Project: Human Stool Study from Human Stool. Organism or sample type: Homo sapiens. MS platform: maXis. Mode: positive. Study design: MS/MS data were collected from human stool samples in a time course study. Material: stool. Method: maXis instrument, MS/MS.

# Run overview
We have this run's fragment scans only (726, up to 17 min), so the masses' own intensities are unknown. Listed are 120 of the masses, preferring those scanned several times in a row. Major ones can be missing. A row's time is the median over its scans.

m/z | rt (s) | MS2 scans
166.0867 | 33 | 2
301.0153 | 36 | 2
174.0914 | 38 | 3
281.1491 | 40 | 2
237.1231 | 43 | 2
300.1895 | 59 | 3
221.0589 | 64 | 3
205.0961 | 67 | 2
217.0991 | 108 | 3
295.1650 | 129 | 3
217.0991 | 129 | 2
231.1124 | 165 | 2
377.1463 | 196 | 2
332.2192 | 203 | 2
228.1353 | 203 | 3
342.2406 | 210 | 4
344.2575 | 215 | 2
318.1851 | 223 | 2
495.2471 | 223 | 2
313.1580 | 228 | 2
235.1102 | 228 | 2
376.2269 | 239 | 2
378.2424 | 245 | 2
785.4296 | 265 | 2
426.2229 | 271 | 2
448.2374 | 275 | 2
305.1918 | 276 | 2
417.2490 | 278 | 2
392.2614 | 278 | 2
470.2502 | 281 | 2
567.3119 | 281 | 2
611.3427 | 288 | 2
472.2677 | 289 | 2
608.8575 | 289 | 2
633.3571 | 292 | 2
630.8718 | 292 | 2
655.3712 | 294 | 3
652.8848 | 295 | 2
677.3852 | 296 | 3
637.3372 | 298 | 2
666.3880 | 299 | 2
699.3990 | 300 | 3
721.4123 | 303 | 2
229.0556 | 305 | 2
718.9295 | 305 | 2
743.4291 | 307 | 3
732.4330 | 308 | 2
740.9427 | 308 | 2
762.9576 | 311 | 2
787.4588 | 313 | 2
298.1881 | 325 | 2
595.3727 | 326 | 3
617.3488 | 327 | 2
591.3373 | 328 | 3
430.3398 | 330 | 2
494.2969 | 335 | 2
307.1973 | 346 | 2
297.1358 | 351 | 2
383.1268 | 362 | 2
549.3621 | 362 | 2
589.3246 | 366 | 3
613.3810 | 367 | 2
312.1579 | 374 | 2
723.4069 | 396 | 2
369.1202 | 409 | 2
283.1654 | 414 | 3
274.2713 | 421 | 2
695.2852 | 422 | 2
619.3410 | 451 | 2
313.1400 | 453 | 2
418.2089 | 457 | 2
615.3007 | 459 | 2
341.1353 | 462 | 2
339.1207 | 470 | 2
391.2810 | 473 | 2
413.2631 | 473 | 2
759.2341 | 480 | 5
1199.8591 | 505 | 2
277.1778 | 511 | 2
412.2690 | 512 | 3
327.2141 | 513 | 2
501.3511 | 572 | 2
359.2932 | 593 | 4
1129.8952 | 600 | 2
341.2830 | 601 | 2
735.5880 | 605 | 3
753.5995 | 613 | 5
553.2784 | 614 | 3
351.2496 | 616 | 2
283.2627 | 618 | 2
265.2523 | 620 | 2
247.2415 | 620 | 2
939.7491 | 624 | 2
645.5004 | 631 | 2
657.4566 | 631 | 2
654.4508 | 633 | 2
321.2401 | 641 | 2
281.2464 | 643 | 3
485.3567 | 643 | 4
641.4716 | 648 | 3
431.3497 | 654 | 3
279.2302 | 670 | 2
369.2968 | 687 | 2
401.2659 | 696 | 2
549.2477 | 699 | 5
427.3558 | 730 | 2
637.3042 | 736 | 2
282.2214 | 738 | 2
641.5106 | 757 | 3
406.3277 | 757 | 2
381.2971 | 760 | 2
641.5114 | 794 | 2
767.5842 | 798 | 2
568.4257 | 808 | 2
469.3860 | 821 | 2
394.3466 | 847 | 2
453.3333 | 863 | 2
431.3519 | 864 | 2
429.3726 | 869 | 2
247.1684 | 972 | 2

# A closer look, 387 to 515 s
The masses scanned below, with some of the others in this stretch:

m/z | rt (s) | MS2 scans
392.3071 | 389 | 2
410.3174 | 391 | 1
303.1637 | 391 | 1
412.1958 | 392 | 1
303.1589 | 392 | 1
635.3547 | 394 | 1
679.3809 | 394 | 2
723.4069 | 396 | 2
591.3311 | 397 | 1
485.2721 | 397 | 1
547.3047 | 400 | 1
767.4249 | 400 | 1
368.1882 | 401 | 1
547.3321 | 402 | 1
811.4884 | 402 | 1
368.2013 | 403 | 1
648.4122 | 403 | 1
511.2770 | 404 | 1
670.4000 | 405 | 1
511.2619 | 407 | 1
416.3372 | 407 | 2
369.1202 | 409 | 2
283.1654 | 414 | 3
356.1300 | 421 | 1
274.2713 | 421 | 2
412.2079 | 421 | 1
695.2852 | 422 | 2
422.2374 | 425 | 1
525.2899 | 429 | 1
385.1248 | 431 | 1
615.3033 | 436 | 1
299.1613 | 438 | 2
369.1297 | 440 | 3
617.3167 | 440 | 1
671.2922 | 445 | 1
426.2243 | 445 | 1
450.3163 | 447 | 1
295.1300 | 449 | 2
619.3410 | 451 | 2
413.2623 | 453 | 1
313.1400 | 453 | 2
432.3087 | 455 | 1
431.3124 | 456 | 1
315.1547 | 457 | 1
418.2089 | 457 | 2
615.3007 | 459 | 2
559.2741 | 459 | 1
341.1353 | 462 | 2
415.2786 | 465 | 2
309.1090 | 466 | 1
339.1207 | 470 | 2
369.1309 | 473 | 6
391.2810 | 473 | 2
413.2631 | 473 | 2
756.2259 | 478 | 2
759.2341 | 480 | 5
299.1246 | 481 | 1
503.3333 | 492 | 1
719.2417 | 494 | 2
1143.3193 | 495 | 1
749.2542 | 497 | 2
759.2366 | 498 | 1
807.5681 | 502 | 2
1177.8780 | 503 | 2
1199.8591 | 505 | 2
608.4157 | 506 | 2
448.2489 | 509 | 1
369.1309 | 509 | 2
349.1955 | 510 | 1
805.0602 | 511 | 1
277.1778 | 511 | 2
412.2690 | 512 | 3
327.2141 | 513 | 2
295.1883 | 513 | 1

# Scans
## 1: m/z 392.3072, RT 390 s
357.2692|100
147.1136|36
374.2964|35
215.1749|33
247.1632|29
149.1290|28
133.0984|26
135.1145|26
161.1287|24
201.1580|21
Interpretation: Mass differences fit H2O to 374.2964, H2O + NH3 to 357.2692. Candidate ion formulas, none certain: C19H42N3O5+, score 0.67. Top candidate: [M+H]+ of C19H41N3O5. Assuming C19H42N3O5+: peaks explained: 374.2964 C19H40N3O4+, 357.2692 C19H37N2O4+, 247.1632 C11H23N2O4+, 215.1749 C11H23N2O2+, 201.1580 C10H21N2O2+, 161.1287 C7H17N2O2+, 149.1290 C6H17N2O2+, 147.1136 C6H15N2O2+, 135.1145 C10H15+. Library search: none.

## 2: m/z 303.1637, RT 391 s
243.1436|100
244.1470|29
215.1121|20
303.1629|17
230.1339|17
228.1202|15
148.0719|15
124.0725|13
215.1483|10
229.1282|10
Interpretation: Mass differences fit C2H4O2 to 243.1436. Candidate ion formulas, none certain: C12H23N4O5+, score 0.34. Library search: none.

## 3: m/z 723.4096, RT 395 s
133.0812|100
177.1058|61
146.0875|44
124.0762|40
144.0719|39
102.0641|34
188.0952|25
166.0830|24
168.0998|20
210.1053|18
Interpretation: By mass alone: 102.0641 C3H8N3O+. Candidate ion formulas, none certain: C35H59N6O8S+, score 0.15. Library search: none.

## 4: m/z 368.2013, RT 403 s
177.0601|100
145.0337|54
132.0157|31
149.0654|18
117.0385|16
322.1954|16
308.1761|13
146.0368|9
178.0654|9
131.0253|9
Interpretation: Mass differences fit CH2O2 to 322.1954. No confident formula. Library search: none.

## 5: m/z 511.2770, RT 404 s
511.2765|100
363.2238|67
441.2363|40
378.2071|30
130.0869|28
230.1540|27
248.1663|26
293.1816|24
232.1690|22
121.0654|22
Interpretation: Tentative composition C29H44KO5+. Another ion of the same compound would help confirm this.

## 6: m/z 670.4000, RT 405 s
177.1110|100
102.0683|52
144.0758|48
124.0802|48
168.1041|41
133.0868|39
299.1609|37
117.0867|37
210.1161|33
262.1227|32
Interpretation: No confident formula. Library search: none.

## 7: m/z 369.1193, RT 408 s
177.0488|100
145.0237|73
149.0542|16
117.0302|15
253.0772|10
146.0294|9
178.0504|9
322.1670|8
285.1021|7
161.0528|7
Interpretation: Tentative composition C17H21O9+. Some main peaks are unassigned, so the spectrum may be mixed.

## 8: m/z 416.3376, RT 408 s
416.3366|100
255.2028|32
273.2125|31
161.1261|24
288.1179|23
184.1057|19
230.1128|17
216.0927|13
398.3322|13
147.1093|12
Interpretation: No confident formula. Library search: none.

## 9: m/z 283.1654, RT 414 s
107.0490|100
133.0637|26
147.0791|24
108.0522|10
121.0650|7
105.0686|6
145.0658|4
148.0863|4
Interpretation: Composition C19H23O2+; not identified further. Confidence 1.00.
Annotated peaks: 105.0686 C8H9+ | 107.0490 C7H7O+ | 121.0650 C8H9O+ | 133.0637 C9H9O+ | 145.0658 C10H9O+ | 147.0791 C10H11O+
Structure candidates for C19H24O3 [M+H-H2O]+, most likely first: 0.10 Centrolobol, Oc1ccc(CCCCC(O)CCc2ccc(O)cc2)cc1 | 0.90 not listed

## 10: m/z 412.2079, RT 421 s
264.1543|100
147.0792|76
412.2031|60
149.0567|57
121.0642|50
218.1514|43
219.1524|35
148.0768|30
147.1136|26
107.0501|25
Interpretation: No confident formula. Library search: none.

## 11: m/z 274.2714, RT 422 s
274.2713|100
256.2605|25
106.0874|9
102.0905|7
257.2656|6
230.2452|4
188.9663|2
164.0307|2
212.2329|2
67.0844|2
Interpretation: C16H36NO2+; most likely C16H35NO2 as [M+H]+. No structure assigned. Confidence 0.77.
Annotated peaks: 102.0905 C5H12NO+ | 106.0874 C4H12NO2+ | 230.2452 C14H32NO+ loss of C2H4O | 256.2605 C16H34NO+ loss of H2O | 274.2713 C16H36NO2+ precursor
Structure candidates for C16H32O2 [M+NH4]+, most likely first: 0.16 Palmitic acid, CCCCCCCCCCCCCCCC(=O)O | 0.84 not listed

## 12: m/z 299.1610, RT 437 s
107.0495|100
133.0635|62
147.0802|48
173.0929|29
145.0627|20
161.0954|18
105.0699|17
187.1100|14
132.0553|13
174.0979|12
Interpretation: Composition C19H23O3+; not identified further. Confidence 1.00.
Annotated peaks: 105.0699 C8H9+ | 107.0495 C7H7O+ | 133.0635 C9H9O+ | 145.0627 C10H9O+ | 147.0802 C10H11O+ | 161.0954 C11H13O+ | 187.1100 C13H15O+

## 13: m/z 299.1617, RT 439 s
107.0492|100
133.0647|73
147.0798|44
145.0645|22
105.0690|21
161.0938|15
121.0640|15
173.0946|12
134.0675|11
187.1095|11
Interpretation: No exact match. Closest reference: Enterodiol, OCC(Cc1cccc(O)c1)C(CO)Cc1cccc(O)c1 ([M+H-H2O]+ 285.1485), shifted by +14.0157 (+CH2). Ion formula C19H23O3+. Treat the relationship as a lead only.
Annotated peaks: 105.0690 C8H9+ | 107.0492 C7H7O+ | 121.0640 C8H9O+ | 133.0647 C9H9O+ | 145.0645 C10H9O+ | 147.0798 C10H11O+ | 161.0938 C11H13O+ | 173.0946 C12H13O+ | 187.1095 C13H15O+

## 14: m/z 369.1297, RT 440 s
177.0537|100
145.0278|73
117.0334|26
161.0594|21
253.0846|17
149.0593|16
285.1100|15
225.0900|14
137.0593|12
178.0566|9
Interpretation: [M+H]+, C21H20O6, c1c(C=CC(=O)CC(=O)C=Cc2ccc(O)c(OC)c2)ccc(O)c1OC, curcumin [level 2]. (Phenylpropanoids and polyketides > Diarylheptanoids).
Annotated peaks: 117.0334 C8H5O+ | 137.0593 C8H9O2+ | 145.0278 C9H5O2+ | 149.0593 C9H9O2+ (piece *C=Cc1ccc(O)c(OC)c1) | 161.0594 C10H9O2+ | 177.0537 C10H9O3+ feruloyl acylium | 225.0900 C15H13O2+ | 253.0846 C16H13O3+ | 285.1100 C17H17O4+ loss of C4H4O2

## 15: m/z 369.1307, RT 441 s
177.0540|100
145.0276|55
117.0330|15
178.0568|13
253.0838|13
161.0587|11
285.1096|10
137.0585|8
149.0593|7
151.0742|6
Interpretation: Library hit: curcumin; C21H20O6; [M+H]+; COc1cc(C=CC(=O)CC(=O)C=Cc2ccc(O)c(OC)c2)ccc1O. Ambiguous: COc1cc(C=CC(=O)C=C(O)C=Cc2ccc(O)c(OC)c2)ccc1O fits too. Class: Diarylheptanoids.
Annotated peaks: 117.0330 C8H5O+ | 137.0585 C8H9O2+ | 145.0276 C9H5O2+ | 149.0593 C9H9O2+ | 151.0742 C9H11O2+ | 161.0587 C10H9O2+ | 177.0540 C10H9O3+ | 253.0838 C16H13O3+ | 285.1096 C17H17O4+ loss of C4H4O2

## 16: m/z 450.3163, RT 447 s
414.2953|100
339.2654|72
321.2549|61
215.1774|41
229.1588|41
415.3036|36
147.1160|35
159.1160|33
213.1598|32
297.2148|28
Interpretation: [M+H]+ of C26H43NO5: glycodeoxycholic acid, CC(CCC(=O)NCC(=O)O)C1CCC2C3CCC4CC(O)CCC4(C)C3CC(O)C12C, or an isomer much like it. Confidence 0.96. Class: Steroids and steroid derivatives.
Annotated peaks: 147.1160 C11H15+ | 159.1160 C12H15+ | 215.1774 C16H23+ | 229.1588 C16H21O+ | 321.2549 C24H33+ | 339.2654 C24H35O+ | 414.2953 C26H40NO3+ loss of 2 H2O
Structure candidates for C26H43NO5 [M+H]+, most likely first: 0.47 glycodeoxycholic acid, CC(CCC(=O)NCC(=O)O)C1CCC2C3CCC4CC(O)CCC4(C)C3CC(O)C12C | 0.11 Glycoursodeoxycholic acid, CC(CCC(=O)NCC(=O)O)C1CCC2C3C(O)CC4CC(O)CCC4(C)C3CCC12C | 0.05 Glycohyodeoxycholic acid, CC(CCC(=O)NCC(=O)O)C1CCC2C3CC(O)C4CC(O)CCC4(C)C3CCC12C | 0.37 not listed

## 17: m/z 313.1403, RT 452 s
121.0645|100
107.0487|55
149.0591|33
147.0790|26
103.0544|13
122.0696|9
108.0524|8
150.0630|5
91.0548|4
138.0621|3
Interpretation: C19H21O4+; most likely C19H20O4 as [M+H]+. No structure assigned. Confidence 0.92. Class: Diarylheptanoids.
Annotated peaks: 103.0544 C8H7+ | 107.0487 C7H7O+ | 121.0645 C8H9O+ | 147.0790 C10H11O+ | 149.0591 C9H9O2+
Structure candidates for C19H20O4 [M+H]+, most likely first: 0.16 O=C(CCc1cccc(O)c1)CC(=O)CCc1cccc(O)c1 (in silico) | 0.84 not listed

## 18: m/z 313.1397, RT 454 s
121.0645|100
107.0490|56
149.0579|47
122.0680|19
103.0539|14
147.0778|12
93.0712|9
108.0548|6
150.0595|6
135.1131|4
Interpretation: C19H21O4+; most likely C19H20O4 as [M+H]+. No structure assigned. Confidence 0.91.
Annotated peaks: 93.0712 C7H9+ | 103.0539 C8H7+ | 107.0490 C7H7O+ | 121.0645 C8H9O+ | 149.0579 C9H9O2+
Structure candidates for C19H20O4 [M+H]+, most likely first: 0.16 O=C(CCc1cccc(O)c1)CC(=O)CCc1cccc(O)c1 (in silico) | 0.84 not listed

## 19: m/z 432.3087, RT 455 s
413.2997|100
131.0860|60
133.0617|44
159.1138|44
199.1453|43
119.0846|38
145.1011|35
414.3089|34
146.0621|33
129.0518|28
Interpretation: Tentative composition C26H42NO4+. Some main peaks are unassigned, so the spectrum may be mixed.

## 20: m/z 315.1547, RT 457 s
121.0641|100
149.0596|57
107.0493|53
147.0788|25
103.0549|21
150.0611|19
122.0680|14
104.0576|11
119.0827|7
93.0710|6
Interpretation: Tentative composition C19H23O4+. The call may need more than this one scan. Confidence 0.65.
Annotated peaks: 93.0710 C7H9+ | 103.0549 C8H7+ | 107.0493 C7H7O+ | 121.0641 C8H9O+ | 147.0788 C10H11O+ | 149.0596 C9H9O2+
Structure candidates for C19H22O4 [M+H]+, most likely first: 0.15 Oc1ccc2cc1-c1cc(ccc1O)CCC(O)CC(O)CC2 | 0.85 not listed

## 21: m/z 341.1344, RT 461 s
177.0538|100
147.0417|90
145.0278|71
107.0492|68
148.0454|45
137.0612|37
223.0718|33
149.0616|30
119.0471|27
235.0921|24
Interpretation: Tentative composition C20H21O5+. Confidence 0.59.
Annotated peaks: 107.0492 C7H7O+ | 119.0471 C8H7O+ | 145.0278 C9H5O2+ | 147.0417 C9H7O2+ | 177.0538 C10H9O3+ | 223.0718 C15H11O2+
Structure candidates for C20H20O5 [M+H]+, most likely first: 0.11 COc1cc(C=CC(=O)CC(=O)CCc2ccc(O)cc2)ccc1O | 0.09 COc1cc(CCC(=O)CC(=O)C=Cc2ccc(O)cc2)ccc1O | 0.08 COc1cc(O)ccc1C=CC(=O)CC(=O)CCc1ccc(O)cc1 | 0.04 COc1cc(C=CC(O)=CC(=O)CCc2ccc(O)cc2)ccc1O | 0.68 not listed

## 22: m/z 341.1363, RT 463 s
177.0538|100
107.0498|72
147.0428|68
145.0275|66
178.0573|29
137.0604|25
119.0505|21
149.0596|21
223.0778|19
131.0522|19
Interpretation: C20H21O5+; most likely C20H20O5 as [M+H]+. No structure assigned. Confidence 0.94.
Annotated peaks: 107.0498 C7H7O+ | 137.0604 C8H9O2+ | 145.0275 C9H5O2+ | 147.0428 C9H7O2+ | 149.0596 C9H9O2+ | 177.0538 C10H9O3+
Structure candidates for C20H20O5 [M+H]+, most likely first: 0.23 COc1cc(C=CC(=O)CC(=O)CCc2ccc(O)cc2)ccc1O | 0.12 COc1cc(CCC(=O)CC(=O)C=Cc2ccc(O)cc2)ccc1O | 0.08 COc1cc(O)ccc1C=CC(=O)CC(=O)CCc1ccc(O)cc1 | 0.04 COc1cc(C=CC(O)=CC(=O)CCc2ccc(O)cc2)ccc1O | 0.53 not listed

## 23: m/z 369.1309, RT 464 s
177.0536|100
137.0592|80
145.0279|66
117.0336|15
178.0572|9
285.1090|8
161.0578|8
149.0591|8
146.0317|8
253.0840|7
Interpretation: [M+H]+, C21H20O6, COc1cc(C=CC(=O)CC(=O)C=Cc2ccc(O)c(OC)c2)ccc1O, curcumin [level 2]. Class: Phenylpropanoids and polyketides > Diarylheptanoids.
Annotated peaks: 117.0336 C8H5O+ | 137.0592 C8H9O2+ | 145.0279 C9H5O2+ | 149.0591 C9H9O2+ (piece *C=Cc1ccc(O)c(OC)c1) | 161.0578 C10H9O2+ | 177.0536 C10H9O3+ feruloyl acylium | 253.0840 C16H13O3+ | 285.1090 C17H17O4+ loss of C4H4O2

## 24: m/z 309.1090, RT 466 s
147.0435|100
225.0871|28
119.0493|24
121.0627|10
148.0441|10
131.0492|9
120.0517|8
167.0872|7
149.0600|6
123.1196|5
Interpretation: C19H17O4+; most likely C19H16O4 as [M+H]+. No structure assigned. Confidence 0.82.
Annotated peaks: 119.0493 C8H7O+ | 121.0627 C8H9O+ | 131.0492 C9H7O+ | 147.0435 C9H7O2+ | 149.0600 C9H9O2+
Structure candidates for C19H16O4 [M+H]+, most likely first: 0.15 5-hydroxy-1,7-bis(4-hydroxyphenyl)hepta-1,4,6-trien-3-one, O=C(C=Cc1ccc(O)cc1)C=C(O)C=Cc1ccc(O)cc1 | 0.08 Bisdemethoxycurcumin, O=C(C=Cc1ccc(O)cc1)CC(=O)C=Cc1ccc(O)cc1 | 0.06 5-hydroxy-1,7-bis(3-hydroxyphenyl)hepta-1,4,6-trien-3-one, O=C(C=Cc1cccc(O)c1)C=C(O)C=Cc1cccc(O)c1 | 0.71 not listed

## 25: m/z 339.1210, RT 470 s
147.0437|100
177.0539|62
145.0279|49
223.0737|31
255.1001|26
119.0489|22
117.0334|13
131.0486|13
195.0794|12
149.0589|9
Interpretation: Neutral formula C20H18O5 ([M+H]+); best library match Demethoxycurcumin, SMILES COc1cc(C=CC(=O)CC(=O)C=Cc2ccc(O)cc2)ccc1O. Class: Diarylheptanoids.
Annotated peaks: 117.0334 C8H5O+ | 119.0489 C8H7O+ (piece *C=Cc1ccc(O)cc1) | 131.0486 C9H7O+ | 145.0279 C9H5O2+ | 147.0437 C9H7O2+ coumaroyl acylium | 149.0589 C9H9O2+ | 177.0539 C10H9O3+ feruloyl acylium | 195.0794 C14H11O+ | 223.0737 C15H11O2+ | 255.1001 C16H15O3+ loss of C4H4O2

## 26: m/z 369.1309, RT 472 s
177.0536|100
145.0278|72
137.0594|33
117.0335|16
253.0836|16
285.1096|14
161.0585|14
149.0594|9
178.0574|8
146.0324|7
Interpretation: curcumin, C21H20O6, [M+H]+, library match (level 2). SMILES c1cc(O)c(OC)cc1C=CC(=O)CC(=O)C=Cc1ccc(O)c(OC)c1. Compound class: Phenylpropanoids and polyketides / Diarylheptanoids.
Annotated peaks: 117.0335 C8H5O+ | 137.0594 C8H9O2+ | 145.0278 C9H5O2+ | 149.0594 C9H9O2+ (piece *C=Cc1ccc(O)c(OC)c1) | 161.0585 C10H9O2+ | 177.0536 C10H9O3+ feruloyl acylium | 253.0836 C16H13O3+ | 285.1096 C17H17O4+ loss of C4H4O2

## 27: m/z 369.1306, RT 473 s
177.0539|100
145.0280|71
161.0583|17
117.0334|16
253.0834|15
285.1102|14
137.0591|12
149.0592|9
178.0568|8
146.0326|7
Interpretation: Putatively curcumin (C21H20O6, [M+H]+): COc1cc(C=CC(=O)CC(=O)C=Cc2ccc(O)c(OC)c2)ccc1O Could also be COc1cc(C=CC(=O)C=C(O)C=Cc2ccc(O)c(OC)c2)ccc1O. Compound class: Diarylheptanoids.
Annotated peaks: 117.0334 C8H5O+ | 137.0591 C8H9O2+ | 145.0280 C9H5O2+ | 149.0592 C9H9O2+ | 161.0583 C10H9O2+ | 177.0539 C10H9O3+ | 253.0834 C16H13O3+ | 285.1102 C17H17O4+ loss of C4H4O2

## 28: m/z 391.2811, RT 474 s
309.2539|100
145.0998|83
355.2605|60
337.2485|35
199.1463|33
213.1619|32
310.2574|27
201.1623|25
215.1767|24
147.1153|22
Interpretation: C24H38O4, seen as [M+H]+. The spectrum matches 12-Ketolithocholic acid, CC(CCC(=O)O)C1CCC2C3CCC4CC(O)CCC4(C)C3CC(=O)C12C (MSI level 2). Compound class: Lipids and lipid-like molecules / Steroids and steroid derivatives.
Annotated peaks: 145.0998 C11H13+ | 147.1153 C11H15+ | 199.1463 C15H19+ | 201.1623 C15H21+ | 213.1619 C16H21+ | 215.1767 C16H23+ | 309.2539 C23H33+ | 337.2485 C24H33O+ loss of 3 H2O | 355.2605 C24H35O2+ loss of 2 H2O

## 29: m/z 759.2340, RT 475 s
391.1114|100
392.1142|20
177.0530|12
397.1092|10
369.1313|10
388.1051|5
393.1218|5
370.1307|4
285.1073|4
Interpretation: Composition C42H40NaO12+; not identified further. Confidence 0.99. Class: Diarylheptanoids.
Annotated peaks: 285.1073 C15H18NaO4+

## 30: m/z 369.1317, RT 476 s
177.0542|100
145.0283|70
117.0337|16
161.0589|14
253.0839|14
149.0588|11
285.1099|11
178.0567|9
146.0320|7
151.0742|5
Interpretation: [M+H]+ of curcumin (C21H20O6); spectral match. COc1cc(C=CC(=O)CC(=O)C=Cc2ccc(O)c(OC)c2)ccc1O. Compound class: Phenylpropanoids and polyketides > Diarylheptanoids.
Annotated peaks: 117.0337 C8H5O+ | 145.0283 C9H5O2+ | 149.0588 C9H9O2+ (piece *C=Cc1ccc(O)c(OC)c1) | 151.0742 C9H11O2+ (piece *C=Cc1ccc(O)c(OC)c1) | 161.0589 C10H9O2+ | 177.0542 C10H9O3+ feruloyl acylium | 253.0839 C16H13O3+ | 285.1099 C17H17O4+ loss of C4H4O2

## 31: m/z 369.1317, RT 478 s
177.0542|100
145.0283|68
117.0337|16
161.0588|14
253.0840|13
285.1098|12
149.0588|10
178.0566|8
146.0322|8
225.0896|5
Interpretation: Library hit: curcumin; C21H20O6; [M+H]+; COc1cc(C=CC(=O)CC(=O)C=Cc2ccc(O)c(OC)c2)ccc1O. (Diarylheptanoids).
Annotated peaks: 117.0337 C8H5O+ | 145.0283 C9H5O2+ | 149.0588 C9H9O2+ (piece *C=Cc1ccc(O)c(OC)c1) | 161.0588 C10H9O2+ | 177.0542 C10H9O3+ feruloyl acylium | 225.0896 C15H13O2+ | 253.0840 C16H13O3+ | 285.1098 C17H17O4+ loss of C4H4O2

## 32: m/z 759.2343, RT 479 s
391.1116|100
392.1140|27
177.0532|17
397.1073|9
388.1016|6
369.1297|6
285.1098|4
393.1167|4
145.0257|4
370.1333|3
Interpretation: Composition C42H40NaO12+; not identified further. Confidence 0.99. Class: Diarylheptanoids.

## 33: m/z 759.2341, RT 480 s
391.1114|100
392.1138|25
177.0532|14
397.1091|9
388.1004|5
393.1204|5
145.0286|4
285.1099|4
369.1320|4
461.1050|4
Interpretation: Composition C42H40NaO12+; not identified further. Confidence 0.99. Class: Diarylheptanoids.
Annotated peaks: 145.0286 C9H5O2+

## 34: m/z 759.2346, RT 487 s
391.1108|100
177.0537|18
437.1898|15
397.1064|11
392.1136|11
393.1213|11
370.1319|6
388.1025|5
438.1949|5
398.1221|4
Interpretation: Composition C42H40NaO12+; not identified further. Confidence 0.99. Class: Diarylheptanoids.
Annotated peaks: 177.0537 C10H9O3+

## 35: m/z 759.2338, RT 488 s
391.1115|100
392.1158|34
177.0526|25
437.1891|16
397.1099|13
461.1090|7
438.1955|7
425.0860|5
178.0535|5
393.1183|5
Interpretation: Composition C42H40NaO12+; not identified further. Confidence 0.99. Class: Diarylheptanoids.

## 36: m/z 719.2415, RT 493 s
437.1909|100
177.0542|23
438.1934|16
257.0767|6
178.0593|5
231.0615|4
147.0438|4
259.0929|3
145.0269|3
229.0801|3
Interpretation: Candidate ion formulas, none certain: C25H43N4O20+, score 0.10. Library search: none.

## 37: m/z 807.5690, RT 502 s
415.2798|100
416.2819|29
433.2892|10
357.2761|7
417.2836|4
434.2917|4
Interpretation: Composition C48H80NaO8+; not identified further. Confidence 1.00. Class: Steroids and steroid derivatives.

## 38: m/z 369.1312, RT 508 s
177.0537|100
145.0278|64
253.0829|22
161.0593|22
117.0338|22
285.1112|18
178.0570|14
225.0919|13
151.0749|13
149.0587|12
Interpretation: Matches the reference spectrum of curcumin. Formula C21H20O6, ion [M+H]+, structure COc1cc(C=CC(=O)CC(=O)C=Cc2ccc(O)c(OC)c2)ccc1O. The isomer COc1ccc(C=CC(=O)CC(=O)C=Cc2cccc(O)c2OC)cc1O fits about as well. (Diarylheptanoids).
Annotated peaks: 117.0338 C8H5O+ | 145.0278 C9H5O2+ | 149.0587 C9H9O2+ | 151.0749 C9H11O2+ | 161.0593 C10H9O2+ | 177.0537 C10H9O3+ | 225.0919 C15H13O2+ | 253.0829 C16H13O3+ | 285.1112 C17H17O4+ loss of C4H4O2

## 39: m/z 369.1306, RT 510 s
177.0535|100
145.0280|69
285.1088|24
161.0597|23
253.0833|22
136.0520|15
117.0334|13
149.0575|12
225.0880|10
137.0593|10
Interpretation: Neutral formula C21H20O6 ([M+H]+); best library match curcumin, SMILES COc1cc(C=CC(=O)CC(=O)C=Cc2ccc(O)c(OC)c2)ccc1O. Alternative with the same formula: COc1ccc(C=CC(=O)CC(=O)C=Cc2cccc(O)c2OC)cc1O. Class: Phenylpropanoids and polyketides > Diarylheptanoids.
Annotated peaks: 117.0334 C8H5O+ | 137.0593 C8H9O2+ | 145.0280 C9H5O2+ | 149.0575 C9H9O2+ | 161.0597 C10H9O2+ | 177.0535 C10H9O3+ | 225.0880 C15H13O2+ | 253.0833 C16H13O3+ | 285.1088 C17H17O4+ loss of C4H4O2

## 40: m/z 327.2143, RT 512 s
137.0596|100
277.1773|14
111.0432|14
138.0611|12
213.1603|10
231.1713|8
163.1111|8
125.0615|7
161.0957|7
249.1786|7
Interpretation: C18H31O5+; most likely C18H30O5 as [M+H]+. No structure assigned. Confidence 0.91.
Annotated peaks: 111.0432 C6H7O2+ | 137.0596 C8H9O2+ | 161.0957 C11H13O+ | 163.1111 C11H15O+ | 231.1713 C16H23O+ | 277.1773 C17H25O3+
Structure candidates for C18H30O5 [M+H]+, most likely first: 0.41 11-(2-methoxy-3,4-dimethyl-5-oxofuran-2-yl)undecanoic acid, COC1(CCCCCCCCCCC(=O)O)OC(=O)C(C)=C1C | 0.11 COC(=O)CCCCCCCCCCC1(O)OC(=O)C(C)=C1C | 0.48 not listed

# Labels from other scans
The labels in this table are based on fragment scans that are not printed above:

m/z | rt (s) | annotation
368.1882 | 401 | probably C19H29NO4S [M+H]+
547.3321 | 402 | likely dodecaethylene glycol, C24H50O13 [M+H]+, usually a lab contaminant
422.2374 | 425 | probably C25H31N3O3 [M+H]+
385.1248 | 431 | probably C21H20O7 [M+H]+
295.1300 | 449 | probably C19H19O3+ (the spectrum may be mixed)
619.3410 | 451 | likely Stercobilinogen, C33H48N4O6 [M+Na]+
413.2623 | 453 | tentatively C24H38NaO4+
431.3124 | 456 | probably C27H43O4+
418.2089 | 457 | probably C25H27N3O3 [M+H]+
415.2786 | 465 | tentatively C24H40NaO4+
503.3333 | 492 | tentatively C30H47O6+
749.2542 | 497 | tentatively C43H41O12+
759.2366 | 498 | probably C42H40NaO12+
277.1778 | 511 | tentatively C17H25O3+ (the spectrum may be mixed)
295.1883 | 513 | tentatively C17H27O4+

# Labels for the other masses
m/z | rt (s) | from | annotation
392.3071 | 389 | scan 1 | unlabelled
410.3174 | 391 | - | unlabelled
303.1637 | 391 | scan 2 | unlabelled
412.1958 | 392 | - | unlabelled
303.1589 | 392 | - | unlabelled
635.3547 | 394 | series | probably an ethoxylated polymer, one of a series with steps of C2H4O
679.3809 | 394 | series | probably an ethoxylated polymer, one of a series with steps of C2H4O
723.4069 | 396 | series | probably an ethoxylated polymer, one of a series with steps of C2H4O
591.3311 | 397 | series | probably an ethoxylated polymer, one of a series with steps of C2H4O
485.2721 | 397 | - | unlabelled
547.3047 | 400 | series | probably an ethoxylated polymer, one of a series with steps of C2H4O
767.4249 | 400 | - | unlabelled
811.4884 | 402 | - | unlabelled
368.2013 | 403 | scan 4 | unlabelled
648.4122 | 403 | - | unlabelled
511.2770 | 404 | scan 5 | tentatively C29H44KO5+
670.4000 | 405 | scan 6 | unlabelled
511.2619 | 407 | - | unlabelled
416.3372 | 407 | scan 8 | unlabelled
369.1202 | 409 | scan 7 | tentatively C17H21O9+ (the spectrum may be mixed)
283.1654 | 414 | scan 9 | C19H23O2+
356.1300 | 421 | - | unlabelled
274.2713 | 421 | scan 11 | probably C16H35NO2 [M+H]+
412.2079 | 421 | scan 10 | unlabelled
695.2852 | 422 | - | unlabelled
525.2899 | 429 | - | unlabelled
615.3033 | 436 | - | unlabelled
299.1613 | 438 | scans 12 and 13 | C19H23O3+
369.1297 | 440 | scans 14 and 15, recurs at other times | putatively curcumin, C21H20O6 [M+H]+ (perhaps background, or a peak's tail)
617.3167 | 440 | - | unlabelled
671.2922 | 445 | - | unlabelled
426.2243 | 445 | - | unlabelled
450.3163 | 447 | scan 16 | glycodeoxycholic acid or an isomer, C26H43NO5 [M+H]+
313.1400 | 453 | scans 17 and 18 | probably C19H20O4 [M+H]+
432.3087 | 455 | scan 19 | tentatively C26H42NO4+ (the spectrum may be mixed)
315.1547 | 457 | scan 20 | tentatively C19H23O4+
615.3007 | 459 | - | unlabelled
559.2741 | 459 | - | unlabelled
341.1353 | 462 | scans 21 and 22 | probably C20H20O5 [M+H]+
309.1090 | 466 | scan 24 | probably C19H16O4 [M+H]+
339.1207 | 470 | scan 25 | putatively Demethoxycurcumin, C20H18O5 [M+H]+
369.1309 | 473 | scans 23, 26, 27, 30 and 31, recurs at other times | putatively curcumin, C21H20O6 [M+H]+ (perhaps background, or a peak's tail)
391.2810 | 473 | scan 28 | putatively 12-Ketolithocholic acid, C24H38O4 [M+H]+
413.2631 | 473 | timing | probably [M+Na]+ of the molecule that gives 391.2810 (putatively 12-Ketolithocholic acid)
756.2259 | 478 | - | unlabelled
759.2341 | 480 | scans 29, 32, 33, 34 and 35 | C42H40NaO12+
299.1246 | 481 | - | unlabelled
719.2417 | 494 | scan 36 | unlabelled
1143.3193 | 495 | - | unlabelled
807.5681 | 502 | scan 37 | C48H80NaO8+
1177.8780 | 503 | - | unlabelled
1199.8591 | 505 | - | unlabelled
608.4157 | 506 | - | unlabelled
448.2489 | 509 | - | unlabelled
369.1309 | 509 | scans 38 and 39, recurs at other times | putatively curcumin or an isomer, C21H20O6 [M+H]+ (perhaps background, or a peak's tail)
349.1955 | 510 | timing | probably [M+Na]+ of the molecule that gives 327.2141 (C18H30O5)
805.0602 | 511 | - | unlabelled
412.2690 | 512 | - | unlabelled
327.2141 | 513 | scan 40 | probably C18H30O5 [M+H]+

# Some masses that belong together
- At 473 s, 2 masses probably come from one molecule, putatively 12-Ketolithocholic acid (C24H38O4): 391.2810 [M+H]+ and 413.2631 [M+Na]+.
- At 513 s, 2 masses probably come from one molecule, C18H30O5: 327.2141 [M+H]+ and 349.1955 [M+Na]+.